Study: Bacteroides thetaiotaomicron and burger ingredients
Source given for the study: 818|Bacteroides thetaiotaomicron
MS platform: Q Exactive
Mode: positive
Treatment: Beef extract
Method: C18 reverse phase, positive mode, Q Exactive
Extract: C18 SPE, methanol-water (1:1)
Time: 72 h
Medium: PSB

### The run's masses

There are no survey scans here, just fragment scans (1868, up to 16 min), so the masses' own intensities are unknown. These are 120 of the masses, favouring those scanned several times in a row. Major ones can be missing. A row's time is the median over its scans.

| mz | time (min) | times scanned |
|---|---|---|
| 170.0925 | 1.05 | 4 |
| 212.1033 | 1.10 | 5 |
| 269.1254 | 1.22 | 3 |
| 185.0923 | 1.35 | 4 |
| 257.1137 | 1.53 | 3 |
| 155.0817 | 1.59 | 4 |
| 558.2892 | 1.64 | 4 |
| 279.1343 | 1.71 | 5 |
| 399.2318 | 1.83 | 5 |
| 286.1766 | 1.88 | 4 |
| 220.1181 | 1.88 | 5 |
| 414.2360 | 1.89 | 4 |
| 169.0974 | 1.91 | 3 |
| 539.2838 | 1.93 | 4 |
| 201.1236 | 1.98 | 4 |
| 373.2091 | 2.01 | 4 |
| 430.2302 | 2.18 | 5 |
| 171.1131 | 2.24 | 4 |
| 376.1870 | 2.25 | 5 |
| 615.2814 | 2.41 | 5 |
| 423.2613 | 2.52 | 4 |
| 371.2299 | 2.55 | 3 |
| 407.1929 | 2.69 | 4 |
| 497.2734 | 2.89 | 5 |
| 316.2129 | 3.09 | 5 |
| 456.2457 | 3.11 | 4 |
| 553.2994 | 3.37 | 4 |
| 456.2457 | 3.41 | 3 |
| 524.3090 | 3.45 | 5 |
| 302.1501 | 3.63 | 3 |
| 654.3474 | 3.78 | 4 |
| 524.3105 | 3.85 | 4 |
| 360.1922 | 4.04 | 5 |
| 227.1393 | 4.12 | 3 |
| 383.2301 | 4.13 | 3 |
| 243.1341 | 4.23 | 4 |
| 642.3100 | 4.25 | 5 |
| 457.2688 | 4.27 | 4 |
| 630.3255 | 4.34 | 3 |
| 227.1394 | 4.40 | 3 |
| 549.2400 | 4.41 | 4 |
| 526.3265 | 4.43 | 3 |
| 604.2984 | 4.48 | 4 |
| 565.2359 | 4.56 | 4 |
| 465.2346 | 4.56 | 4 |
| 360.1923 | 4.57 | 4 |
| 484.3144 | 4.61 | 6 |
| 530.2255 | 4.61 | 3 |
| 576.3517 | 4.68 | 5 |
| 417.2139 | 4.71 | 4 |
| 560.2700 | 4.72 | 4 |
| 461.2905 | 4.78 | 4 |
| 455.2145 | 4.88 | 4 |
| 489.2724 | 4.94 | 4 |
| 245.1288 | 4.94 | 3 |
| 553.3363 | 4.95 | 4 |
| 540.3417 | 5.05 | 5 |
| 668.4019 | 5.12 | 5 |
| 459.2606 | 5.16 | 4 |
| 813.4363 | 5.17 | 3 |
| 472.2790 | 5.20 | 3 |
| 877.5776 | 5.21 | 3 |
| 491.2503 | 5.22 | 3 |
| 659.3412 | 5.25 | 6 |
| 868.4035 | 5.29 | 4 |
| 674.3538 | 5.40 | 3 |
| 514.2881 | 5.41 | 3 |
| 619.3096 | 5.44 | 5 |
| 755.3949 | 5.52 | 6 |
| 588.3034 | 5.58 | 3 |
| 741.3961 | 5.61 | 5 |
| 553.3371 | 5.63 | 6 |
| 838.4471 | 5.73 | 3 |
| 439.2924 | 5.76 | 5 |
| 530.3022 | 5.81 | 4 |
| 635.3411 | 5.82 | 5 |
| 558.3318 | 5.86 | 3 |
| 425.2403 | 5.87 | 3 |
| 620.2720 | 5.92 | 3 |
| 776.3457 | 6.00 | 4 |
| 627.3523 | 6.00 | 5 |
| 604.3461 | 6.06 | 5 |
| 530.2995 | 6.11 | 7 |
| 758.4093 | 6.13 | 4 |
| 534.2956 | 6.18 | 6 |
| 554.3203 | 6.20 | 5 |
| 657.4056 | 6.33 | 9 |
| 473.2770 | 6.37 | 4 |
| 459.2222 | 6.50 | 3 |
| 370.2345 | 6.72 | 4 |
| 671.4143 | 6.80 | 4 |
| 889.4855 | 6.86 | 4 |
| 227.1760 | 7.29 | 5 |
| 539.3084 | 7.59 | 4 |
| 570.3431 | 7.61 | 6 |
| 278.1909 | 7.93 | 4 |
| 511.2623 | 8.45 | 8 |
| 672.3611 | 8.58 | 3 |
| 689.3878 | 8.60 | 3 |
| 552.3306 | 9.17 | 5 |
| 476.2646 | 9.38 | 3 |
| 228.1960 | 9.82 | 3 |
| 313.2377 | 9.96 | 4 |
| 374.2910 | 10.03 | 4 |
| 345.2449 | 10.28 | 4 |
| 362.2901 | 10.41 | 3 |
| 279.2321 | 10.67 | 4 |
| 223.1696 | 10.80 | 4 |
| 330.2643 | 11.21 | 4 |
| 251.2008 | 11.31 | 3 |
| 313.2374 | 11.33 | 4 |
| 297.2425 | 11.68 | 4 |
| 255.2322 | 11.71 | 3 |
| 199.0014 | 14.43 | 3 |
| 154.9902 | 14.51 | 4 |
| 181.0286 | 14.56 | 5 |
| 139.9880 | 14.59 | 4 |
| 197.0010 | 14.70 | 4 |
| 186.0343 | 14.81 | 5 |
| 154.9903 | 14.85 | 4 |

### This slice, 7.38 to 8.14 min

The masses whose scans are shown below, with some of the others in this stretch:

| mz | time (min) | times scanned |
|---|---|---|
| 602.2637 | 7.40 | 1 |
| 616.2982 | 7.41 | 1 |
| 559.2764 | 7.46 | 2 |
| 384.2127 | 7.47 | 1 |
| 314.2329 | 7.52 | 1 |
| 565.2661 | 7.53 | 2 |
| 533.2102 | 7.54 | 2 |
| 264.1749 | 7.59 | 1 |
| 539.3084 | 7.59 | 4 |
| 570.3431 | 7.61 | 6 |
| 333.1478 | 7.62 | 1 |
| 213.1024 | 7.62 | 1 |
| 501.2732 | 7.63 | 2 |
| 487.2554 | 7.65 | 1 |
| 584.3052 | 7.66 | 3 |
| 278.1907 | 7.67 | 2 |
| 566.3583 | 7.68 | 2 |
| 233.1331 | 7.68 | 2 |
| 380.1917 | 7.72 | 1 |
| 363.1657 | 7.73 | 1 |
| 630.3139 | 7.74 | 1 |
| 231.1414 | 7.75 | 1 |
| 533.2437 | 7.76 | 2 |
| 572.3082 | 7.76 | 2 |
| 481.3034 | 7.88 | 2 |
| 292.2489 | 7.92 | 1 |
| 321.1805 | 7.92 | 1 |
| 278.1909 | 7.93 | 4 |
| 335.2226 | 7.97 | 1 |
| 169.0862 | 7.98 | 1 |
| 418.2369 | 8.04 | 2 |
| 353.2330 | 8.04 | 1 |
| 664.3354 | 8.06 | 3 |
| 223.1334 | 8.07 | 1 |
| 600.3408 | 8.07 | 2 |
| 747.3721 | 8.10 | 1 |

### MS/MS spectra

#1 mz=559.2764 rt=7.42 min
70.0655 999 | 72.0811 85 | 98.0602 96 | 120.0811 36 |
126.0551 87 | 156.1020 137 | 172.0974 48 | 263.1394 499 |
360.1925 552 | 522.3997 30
Likely formula C28H38N4O8 ([M+H]+, ion C28H39N4O8+).
Structure candidates for C28H38N4O8 [M+H]+, most likely first: CC(C)C(NC(=O)CCC(=O)O)C(=O)N1CCCC1C(=O)N1CCCC1C(=O)NC(Cc1ccccc1)C(=O)O (in silico): 18% | something else: 82%
Peak formulas, by exact mass: m/z 70.0655 C4H8N+ | m/z 72.0811 C4H10N+ | m/z 98.0602 C5H8NO+ | m/z 126.0551 C6H8NO2+ | m/z 156.1020 C8H14NO2+ | m/z 172.0974 C8H14NO3+ | m/z 263.1394 C14H19N2O3+ | m/z 360.1925 C19H26N3O4+

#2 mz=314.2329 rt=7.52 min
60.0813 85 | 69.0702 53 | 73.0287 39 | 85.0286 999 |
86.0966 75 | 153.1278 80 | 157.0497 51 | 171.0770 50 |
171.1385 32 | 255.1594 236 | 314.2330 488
[M+H]+ of CAR 10:1, C17H31NO4 (rule-based lipid annotation). The chain is known only by its carbons and double bonds.
Peak formulas, by exact mass: m/z 60.0813 C3H10N+ | m/z 69.0702 C5H9+ | m/z 85.0286 C4H5O2+ | m/z 86.0966 C5H12N+ | m/z 153.1278 C10H17O+ | m/z 157.0497 C7H9O4+ | m/z 255.1594 C14H23O4+ (loss of C3H9N) | m/z 314.2330 precursor

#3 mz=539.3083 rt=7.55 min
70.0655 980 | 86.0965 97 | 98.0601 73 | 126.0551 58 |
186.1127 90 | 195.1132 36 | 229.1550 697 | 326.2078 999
Likely formula C26H42N4O8 ([M+H]+, ion C26H43N4O8+). Likely class: Polypeptides.
Peak formulas, by exact mass: m/z 70.0655 C4H8N+ | m/z 86.0965 C5H12N+ | m/z 98.0601 C5H8NO+ | m/z 126.0551 C6H8NO2+ | m/z 186.1127 C9H16NO3+ | m/z 229.1550 C11H21N2O3+ | m/z 326.2078 C16H28N3O4+

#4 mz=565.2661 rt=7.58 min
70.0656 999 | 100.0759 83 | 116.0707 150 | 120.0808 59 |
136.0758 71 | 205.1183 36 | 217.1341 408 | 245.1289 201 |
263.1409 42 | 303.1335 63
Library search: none. No confident formula. Low-mass fragments fit 136.0758 C8H10NO+, 120.0808 C8H10N+, 116.0707 C5H10NO2+, 100.0759 C5H10NO+, 70.0656 C4H8N+. Possible markers: 70.0656 (proline immonium).

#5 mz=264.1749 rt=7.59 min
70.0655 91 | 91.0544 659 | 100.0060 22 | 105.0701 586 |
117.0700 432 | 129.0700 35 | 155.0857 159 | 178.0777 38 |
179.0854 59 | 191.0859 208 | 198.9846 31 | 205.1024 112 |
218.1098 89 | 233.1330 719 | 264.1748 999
Level 2: Nortriptyline | C19H21N | [M+H]+ | CNCCC=C1c2ccccc2CCc2ccccc21. (Benzenoids > Dibenzocycloheptenes).
Peak formulas, by exact mass: m/z 70.0655 C4H8N+ | m/z 91.0544 C7H7+ benzyl/tropylium | m/z 105.0701 C8H9+ | m/z 117.0700 C9H9+ | m/z 129.0700 C10H9+ | m/z 155.0857 C12H11+ | m/z 179.0854 C14H11+ (loss of C5H11N) | m/z 191.0859 C15H11+ (loss of C4H11N) | m/z 205.1024 C16H13+ from *C=C1c2ccccc2CCc2ccccc21 | m/z 218.1098 C17H14+• | m/z 233.1330 C18H17+ (loss of CH5N) | m/z 264.1748 precursor

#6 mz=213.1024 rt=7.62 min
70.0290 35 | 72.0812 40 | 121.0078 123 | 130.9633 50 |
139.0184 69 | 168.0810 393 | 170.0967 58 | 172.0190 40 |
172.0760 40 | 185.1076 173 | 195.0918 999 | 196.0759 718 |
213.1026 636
Likely formula C13H12N2O ([M+H]+, ion C13H13N2O+).
Structure candidates for C13H12N2O [M+H]+, most likely first: 2-(1H-indol-3-yl)-2,3-dihydro-1H-pyridin-4-one, O=C1C=CNC(c2c[nH]c3ccccc23)C1: 6% | 1-(4,9-dihydro-3H-pyrido[3,4-b]indol-1-yl)ethanone, CC(=O)C1=NCCc2c1[nH]c1ccccc21: 4% | something else: 90%
Peak formulas, by exact mass: m/z 168.0810 C12H10N+ (loss of CH3NO) | m/z 170.0967 C12H12N+ (loss of HNCO) | m/z 172.0760 C11H10NO+ (loss of C2H3N) | m/z 185.1076 C12H13N2+ (loss of CO) | m/z 195.0918 C13H11N2+ (loss of H2O) | m/z 196.0759 C13H10NO+ (loss of NH3) | m/z 213.1026 precursor

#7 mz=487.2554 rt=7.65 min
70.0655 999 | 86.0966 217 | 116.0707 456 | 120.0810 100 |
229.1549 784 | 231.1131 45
Composition C25H35N4O6+; not identified further.
Peak formulas, by exact mass: m/z 70.0655 C4H8N+ | m/z 86.0966 C5H12N+ | m/z 116.0707 C5H10NO2+ | m/z 120.0810 C8H10N+ | m/z 229.1549 C11H21N2O3+ | m/z 231.1131 C13H15N2O2+

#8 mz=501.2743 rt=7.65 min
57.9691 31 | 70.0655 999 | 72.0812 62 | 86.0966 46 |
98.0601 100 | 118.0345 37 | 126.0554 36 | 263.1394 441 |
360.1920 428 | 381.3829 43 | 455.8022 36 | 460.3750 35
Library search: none. No confident formula. Low-mass fragments fit 98.0601 C5H8NO+, 72.0812 C4H10N+, 70.0655 C4H8N+. Possible markers: 70.0655 (proline immonium).

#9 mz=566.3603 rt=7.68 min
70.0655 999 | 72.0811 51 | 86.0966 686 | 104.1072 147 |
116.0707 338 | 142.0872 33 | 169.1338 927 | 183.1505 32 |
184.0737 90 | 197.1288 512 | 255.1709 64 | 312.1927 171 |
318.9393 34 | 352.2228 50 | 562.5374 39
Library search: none. Candidate ion formulas, none certain: C33H48N3O5+ 0.12. Low-mass fragments fit 169.1338 C9H17N2O+, 116.0707 C5H10NO2+, 104.1072 C5H14NO+, 86.0966 C5H12N+, 72.0811 C4H10N+, 70.0655 C4H8N+. Possible markers: 70.0655 (proline immonium).

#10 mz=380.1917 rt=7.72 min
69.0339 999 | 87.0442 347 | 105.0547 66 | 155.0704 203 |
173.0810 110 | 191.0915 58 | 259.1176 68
Likely CC(O)CC(=O)OC(C)CC(=O)OC(C)CC(=O)OC(C)CC(=O)O (C16H26O9, [M+NH4]+).
Structure candidates for C16H26O9 [M+NH4]+, most likely first: CC(O)CC(=O)OC(C)CC(=O)OC(C)CC(=O)OC(C)CC(=O)O: 78% | something else: 22%
Peak formulas, by exact mass: m/z 69.0339 C4H5O+ | m/z 87.0442 C4H7O2+ | m/z 105.0547 C4H9O3+ | m/z 155.0704 C8H11O3+ | m/z 173.0810 C8H13O4+ | m/z 191.0915 C8H15O5+ | m/z 259.1176 C12H19O6+

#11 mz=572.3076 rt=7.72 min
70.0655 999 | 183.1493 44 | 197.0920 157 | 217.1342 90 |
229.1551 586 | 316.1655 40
Likely formula C29H41N5O7 ([M+H]+, ion C29H42N5O7+).
Peak formulas, by exact mass: m/z 70.0655 C4H8N+ | m/z 183.1493 C10H19N2O+ | m/z 197.0920 C9H13N2O3+ | m/z 217.1342 C13H17N2O+ | m/z 229.1551 C11H21N2O3+

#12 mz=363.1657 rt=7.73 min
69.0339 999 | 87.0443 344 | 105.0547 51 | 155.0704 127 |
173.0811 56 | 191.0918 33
Elutes with scan 10, and the two masses fit one molecule, C16H26O9, as [M+NH4]+ there and [M+H]+ here. The ion is then C16H27O9+.
Peak formulas, by exact mass: m/z 69.0339 C4H5O+ | m/z 87.0443 C4H7O2+ | m/z 105.0547 C4H9O3+ | m/z 155.0704 C8H11O3+ | m/z 173.0811 C8H13O4+

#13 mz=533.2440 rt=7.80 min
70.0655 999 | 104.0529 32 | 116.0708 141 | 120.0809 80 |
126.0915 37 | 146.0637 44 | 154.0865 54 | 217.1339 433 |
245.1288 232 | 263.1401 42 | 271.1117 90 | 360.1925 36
Likely formula C26H36N4O6S ([M+H]+, ion C26H37N4O6S+). Likely class: Polypeptides.
Structure candidates for C26H36N4O6S [M+H]+, most likely first: CSCCC(NC(C)=O)C(=O)N1CCCC1C(=O)NC(Cc1ccccc1)C(=O)N1CCCC1C(=O)O (in silico): 18% | something else: 82%
Peak formulas, by exact mass: m/z 70.0655 C4H8N+ | m/z 116.0708 C5H10NO2+ | m/z 120.0809 C8H10N+ | m/z 146.0637 C6H12NOS+ | m/z 154.0865 C8H12NO2+ | m/z 217.1339 C13H17N2O+ | m/z 245.1288 C14H17N2O2+ | m/z 263.1401 C14H19N2O3+

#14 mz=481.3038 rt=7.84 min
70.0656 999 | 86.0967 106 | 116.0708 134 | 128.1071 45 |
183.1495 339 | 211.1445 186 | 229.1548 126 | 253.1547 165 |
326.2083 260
Likely formula C24H40N4O6 ([M+H]+, ion C24H41N4O6+).
Peak formulas, by exact mass: m/z 70.0656 C4H8N+ | m/z 86.0967 C5H12N+ | m/z 116.0708 C5H10NO2+ | m/z 128.1071 C7H14NO+ | m/z 183.1495 C10H19N2O+ | m/z 211.1445 C11H19N2O2+ | m/z 229.1548 C11H21N2O3+ | m/z 253.1547 C13H21N2O3+ | m/z 326.2083 C16H28N3O4+

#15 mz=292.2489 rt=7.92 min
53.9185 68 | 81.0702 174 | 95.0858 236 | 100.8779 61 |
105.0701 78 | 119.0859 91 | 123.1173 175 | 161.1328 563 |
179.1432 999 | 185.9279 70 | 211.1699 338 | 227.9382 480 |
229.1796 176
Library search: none. No confident formula. Low-mass fragments fit 81.0702 C6H9+.

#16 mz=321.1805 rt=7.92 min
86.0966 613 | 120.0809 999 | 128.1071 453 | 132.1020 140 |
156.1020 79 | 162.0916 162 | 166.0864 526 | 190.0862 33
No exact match. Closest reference: Phe-C6:0, CCCCCC(=O)NC(Cc1ccccc1)C(=O)O ([M+H]+ 264.1594), shifted by +57.0215 (+C2H3NO). Likely C17H24N2O4, observed as [M+H]+. Treat the relationship as a lead only.
Peak formulas, by exact mass: m/z 86.0966 C5H12N+ | m/z 120.0809 C8H10N+ | m/z 128.1071 C7H14NO+ | m/z 132.1020 C6H14NO2+ | m/z 156.1020 C8H14NO2+ | m/z 162.0916 C10H12NO+ | m/z 166.0864 C9H12NO2+ | m/z 190.0862 C11H12NO2+

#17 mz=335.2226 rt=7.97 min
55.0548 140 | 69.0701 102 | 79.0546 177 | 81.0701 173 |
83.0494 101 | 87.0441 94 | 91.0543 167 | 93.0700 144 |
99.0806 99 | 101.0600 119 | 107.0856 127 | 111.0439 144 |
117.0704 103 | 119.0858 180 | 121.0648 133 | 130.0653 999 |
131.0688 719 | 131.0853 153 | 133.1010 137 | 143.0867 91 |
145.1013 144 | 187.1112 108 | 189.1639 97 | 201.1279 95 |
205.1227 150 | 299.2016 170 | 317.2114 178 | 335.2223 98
Composition C20H31O4+; not identified further.
Structure candidates, most likely first: PGI2, CCCCCC(O)C=CC1C(O)CC2OC(=CCCCC(=O)O)CC21 as [M+H-H2O]+: 11% | bicyclo-PGE2, CCCCC1C(=O)CCC2C(CC=CCCCC(=O)O)C(=O)CC12 as [M+H]+: 4% | something else: 85%
Peak formulas, by exact mass: m/z 55.0548 C4H7+ | m/z 69.0701 C5H9+ | m/z 79.0546 C6H7+ | m/z 81.0701 C6H9+ | m/z 83.0494 C5H7O+ | m/z 87.0441 C4H7O2+ | m/z 91.0543 C7H7+ | m/z 93.0700 C7H9+ | m/z 99.0806 C6H11O+ | m/z 101.0600 C5H9O2+ | m/z 107.0856 C8H11+ | m/z 111.0439 C6H7O2+ | m/z 117.0704 C9H9+ | m/z 119.0858 C9H11+ | m/z 121.0648 C8H9O+ | m/z 131.0853 C10H11+ | m/z 133.1010 C10H13+ | m/z 143.0867 C11H11+ | m/z 145.1013 C11H13+ | m/z 187.1112 C13H15O+ | m/z 189.1639 C14H21+ | m/z 201.1279 C14H17O+ | m/z 205.1227 C13H17O2+ | m/z 299.2016 C20H27O2+ (loss of 2 H2O) | m/z 317.2114 C20H29O3+ (loss of H2O) | m/z 335.2223 precursor

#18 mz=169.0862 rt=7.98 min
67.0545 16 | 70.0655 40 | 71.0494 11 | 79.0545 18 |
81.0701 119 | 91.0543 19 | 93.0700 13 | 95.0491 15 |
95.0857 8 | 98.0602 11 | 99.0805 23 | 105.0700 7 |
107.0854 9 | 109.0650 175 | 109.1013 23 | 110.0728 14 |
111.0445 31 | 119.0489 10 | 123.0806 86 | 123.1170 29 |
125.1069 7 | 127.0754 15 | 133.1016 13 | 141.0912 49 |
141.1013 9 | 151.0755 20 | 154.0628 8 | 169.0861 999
Level 4: C9H12O3 | [M+H]+.
Peak formulas, by exact mass: m/z 67.0545 C5H7+ | m/z 71.0494 C4H7O+ (loss of C5H6O2) | m/z 79.0545 C6H7+ (loss of C3H6O3) | m/z 81.0701 C6H9+ (loss of C3H4O3) | m/z 91.0543 C7H7+ (loss of C2H6O3) | m/z 93.0700 C7H9+ (loss of C2H4O3) | m/z 95.0491 C6H7O+ (loss of C3H6O2) | m/z 95.0857 C7H11+ (loss of C2H2O3) | m/z 99.0805 C6H11O+ (loss of C3H2O2) | m/z 105.0700 C8H9+ (loss of CH2O2 + H2O) | m/z 107.0854 C8H11+ (loss of CH2O3) | m/z 109.0650 C7H9O+ (loss of C2H4O2) | m/z 111.0445 C6H7O2+ (loss of C3H6O) | m/z 119.0489 C8H7O+ | m/z 123.0806 C8H11O+ (loss of CH2O2) | m/z 127.0754 C7H11O2+ (loss of C2H2O) | m/z 141.0912 C8H13O2+ (loss of CO) | m/z 151.0755 C9H11O2+ (loss of H2O) | m/z 169.0861 precursor

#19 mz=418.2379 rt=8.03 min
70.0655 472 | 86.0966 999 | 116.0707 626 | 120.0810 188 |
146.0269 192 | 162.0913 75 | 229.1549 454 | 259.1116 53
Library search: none. Candidate ion formulas, none certain: C19H36N3O5S+ 0.25. Low-mass fragments fit 120.0810 C8H10N+, 116.0707 C5H10NO2+, 86.0966 C5H12N+, 70.0655 C4H8N+. Possible markers: 120.0810 (phenylalanine immonium), 86.0966 (leucine or isoleucine immonium), 70.0655 (proline immonium).

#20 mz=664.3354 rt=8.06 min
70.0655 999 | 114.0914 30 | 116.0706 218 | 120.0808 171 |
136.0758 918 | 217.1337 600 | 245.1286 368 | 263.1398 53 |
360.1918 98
Likely formula C35H45N5O8 ([M+H]+, ion C35H46N5O8+). Likely class: Carboxylic acids and derivatives.
Structure candidates for C35H45N5O8 [M+H]+, most likely first: CC(=O)NC(C(=O)NC(Cc1ccc(O)cc1)C(=O)N1CCCC1C(=O)NC(Cc1ccccc1)C(=O)N1CCCC1C(=O)O)C(C)C (in silico): 13% | something else: 87%
Peak formulas, by exact mass: m/z 70.0655 C4H8N+ | m/z 116.0706 C5H10NO2+ | m/z 120.0808 C8H10N+ | m/z 136.0758 C8H10NO+ | m/z 217.1337 C13H17N2O+ | m/z 245.1286 C14H17N2O2+ | m/z 263.1398 C14H19N2O3+ | m/z 360.1918 C19H26N3O4+

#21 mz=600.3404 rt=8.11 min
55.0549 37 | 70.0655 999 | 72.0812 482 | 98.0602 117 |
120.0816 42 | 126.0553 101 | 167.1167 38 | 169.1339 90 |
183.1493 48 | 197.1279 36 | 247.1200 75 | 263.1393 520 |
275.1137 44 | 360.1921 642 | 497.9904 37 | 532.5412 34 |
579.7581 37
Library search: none. Candidate ion formulas, none certain: C31H46N5O7+ 0.10. Low-mass fragments fit 169.1339 C9H17N2O+, 126.0553 C6H8NO2+, 98.0602 C5H8NO+, 72.0812 C4H10N+, 70.0655 C4H8N+. Possible markers: 70.0655 (proline immonium).

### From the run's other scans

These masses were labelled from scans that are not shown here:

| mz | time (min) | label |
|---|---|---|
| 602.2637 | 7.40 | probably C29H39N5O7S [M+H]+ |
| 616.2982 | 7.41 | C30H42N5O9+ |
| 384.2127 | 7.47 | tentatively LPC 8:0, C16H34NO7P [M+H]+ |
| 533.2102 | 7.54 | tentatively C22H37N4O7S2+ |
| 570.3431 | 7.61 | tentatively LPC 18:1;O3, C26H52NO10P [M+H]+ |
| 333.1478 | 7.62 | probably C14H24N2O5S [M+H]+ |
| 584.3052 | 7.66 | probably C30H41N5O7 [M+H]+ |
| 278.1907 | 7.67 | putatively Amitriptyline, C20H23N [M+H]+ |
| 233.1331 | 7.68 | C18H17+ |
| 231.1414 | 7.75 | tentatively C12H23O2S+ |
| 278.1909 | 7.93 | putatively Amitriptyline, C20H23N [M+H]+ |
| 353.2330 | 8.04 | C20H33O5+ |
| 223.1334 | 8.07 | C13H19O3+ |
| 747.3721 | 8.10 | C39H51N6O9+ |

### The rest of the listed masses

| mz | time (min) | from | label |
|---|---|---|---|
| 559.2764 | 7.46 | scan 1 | probably C28H38N4O8 [M+H]+ |
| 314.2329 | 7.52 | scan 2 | CAR 10:1, C17H31NO4 [M+H]+ |
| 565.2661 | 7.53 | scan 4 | unknown |
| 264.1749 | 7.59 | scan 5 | putatively Nortriptyline, C19H21N [M+H]+ |
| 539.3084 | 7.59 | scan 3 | probably C26H42N4O8 [M+H]+ |
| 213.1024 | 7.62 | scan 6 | probably C13H12N2O [M+H]+ |
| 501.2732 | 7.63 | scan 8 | unknown |
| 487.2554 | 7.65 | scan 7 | C25H35N4O6+ |
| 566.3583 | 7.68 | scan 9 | unknown |
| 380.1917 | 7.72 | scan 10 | likely CC(O)CC(=O)OC(C)CC(=O)OC(C)CC(=O)OC(C)CC(=O)O, C16H26O9 [M+NH4]+ |
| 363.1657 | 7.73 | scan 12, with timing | probably [M+H]+ of the molecule that gives 380.1917 (C16H26O9) |
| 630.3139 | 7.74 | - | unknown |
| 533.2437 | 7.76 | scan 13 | probably C26H36N4O6S [M+H]+ |
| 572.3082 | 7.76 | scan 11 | probably C29H41N5O7 [M+H]+ |
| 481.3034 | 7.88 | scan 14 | probably C24H40N4O6 [M+H]+ |
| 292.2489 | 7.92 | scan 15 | unknown |
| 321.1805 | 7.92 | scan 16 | probably C17H24N2O4 [M+H]+ |
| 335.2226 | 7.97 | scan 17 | C20H31O4+ |
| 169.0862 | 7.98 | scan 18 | probably C9H12O3 [M+H]+ |
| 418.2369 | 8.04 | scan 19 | unknown |
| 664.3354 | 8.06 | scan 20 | probably C35H45N5O8 [M+H]+ |
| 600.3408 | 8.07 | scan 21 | unknown |

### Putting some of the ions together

- At 7.72 min, 2 masses probably come from one molecule, likely CC(O)CC(=O)OC(C)CC(=O)OC(C)CC(=O)OC(C)CC(=O)O (C16H26O9): 380.1917 [M+NH4]+ and 363.1657 [M+H]+.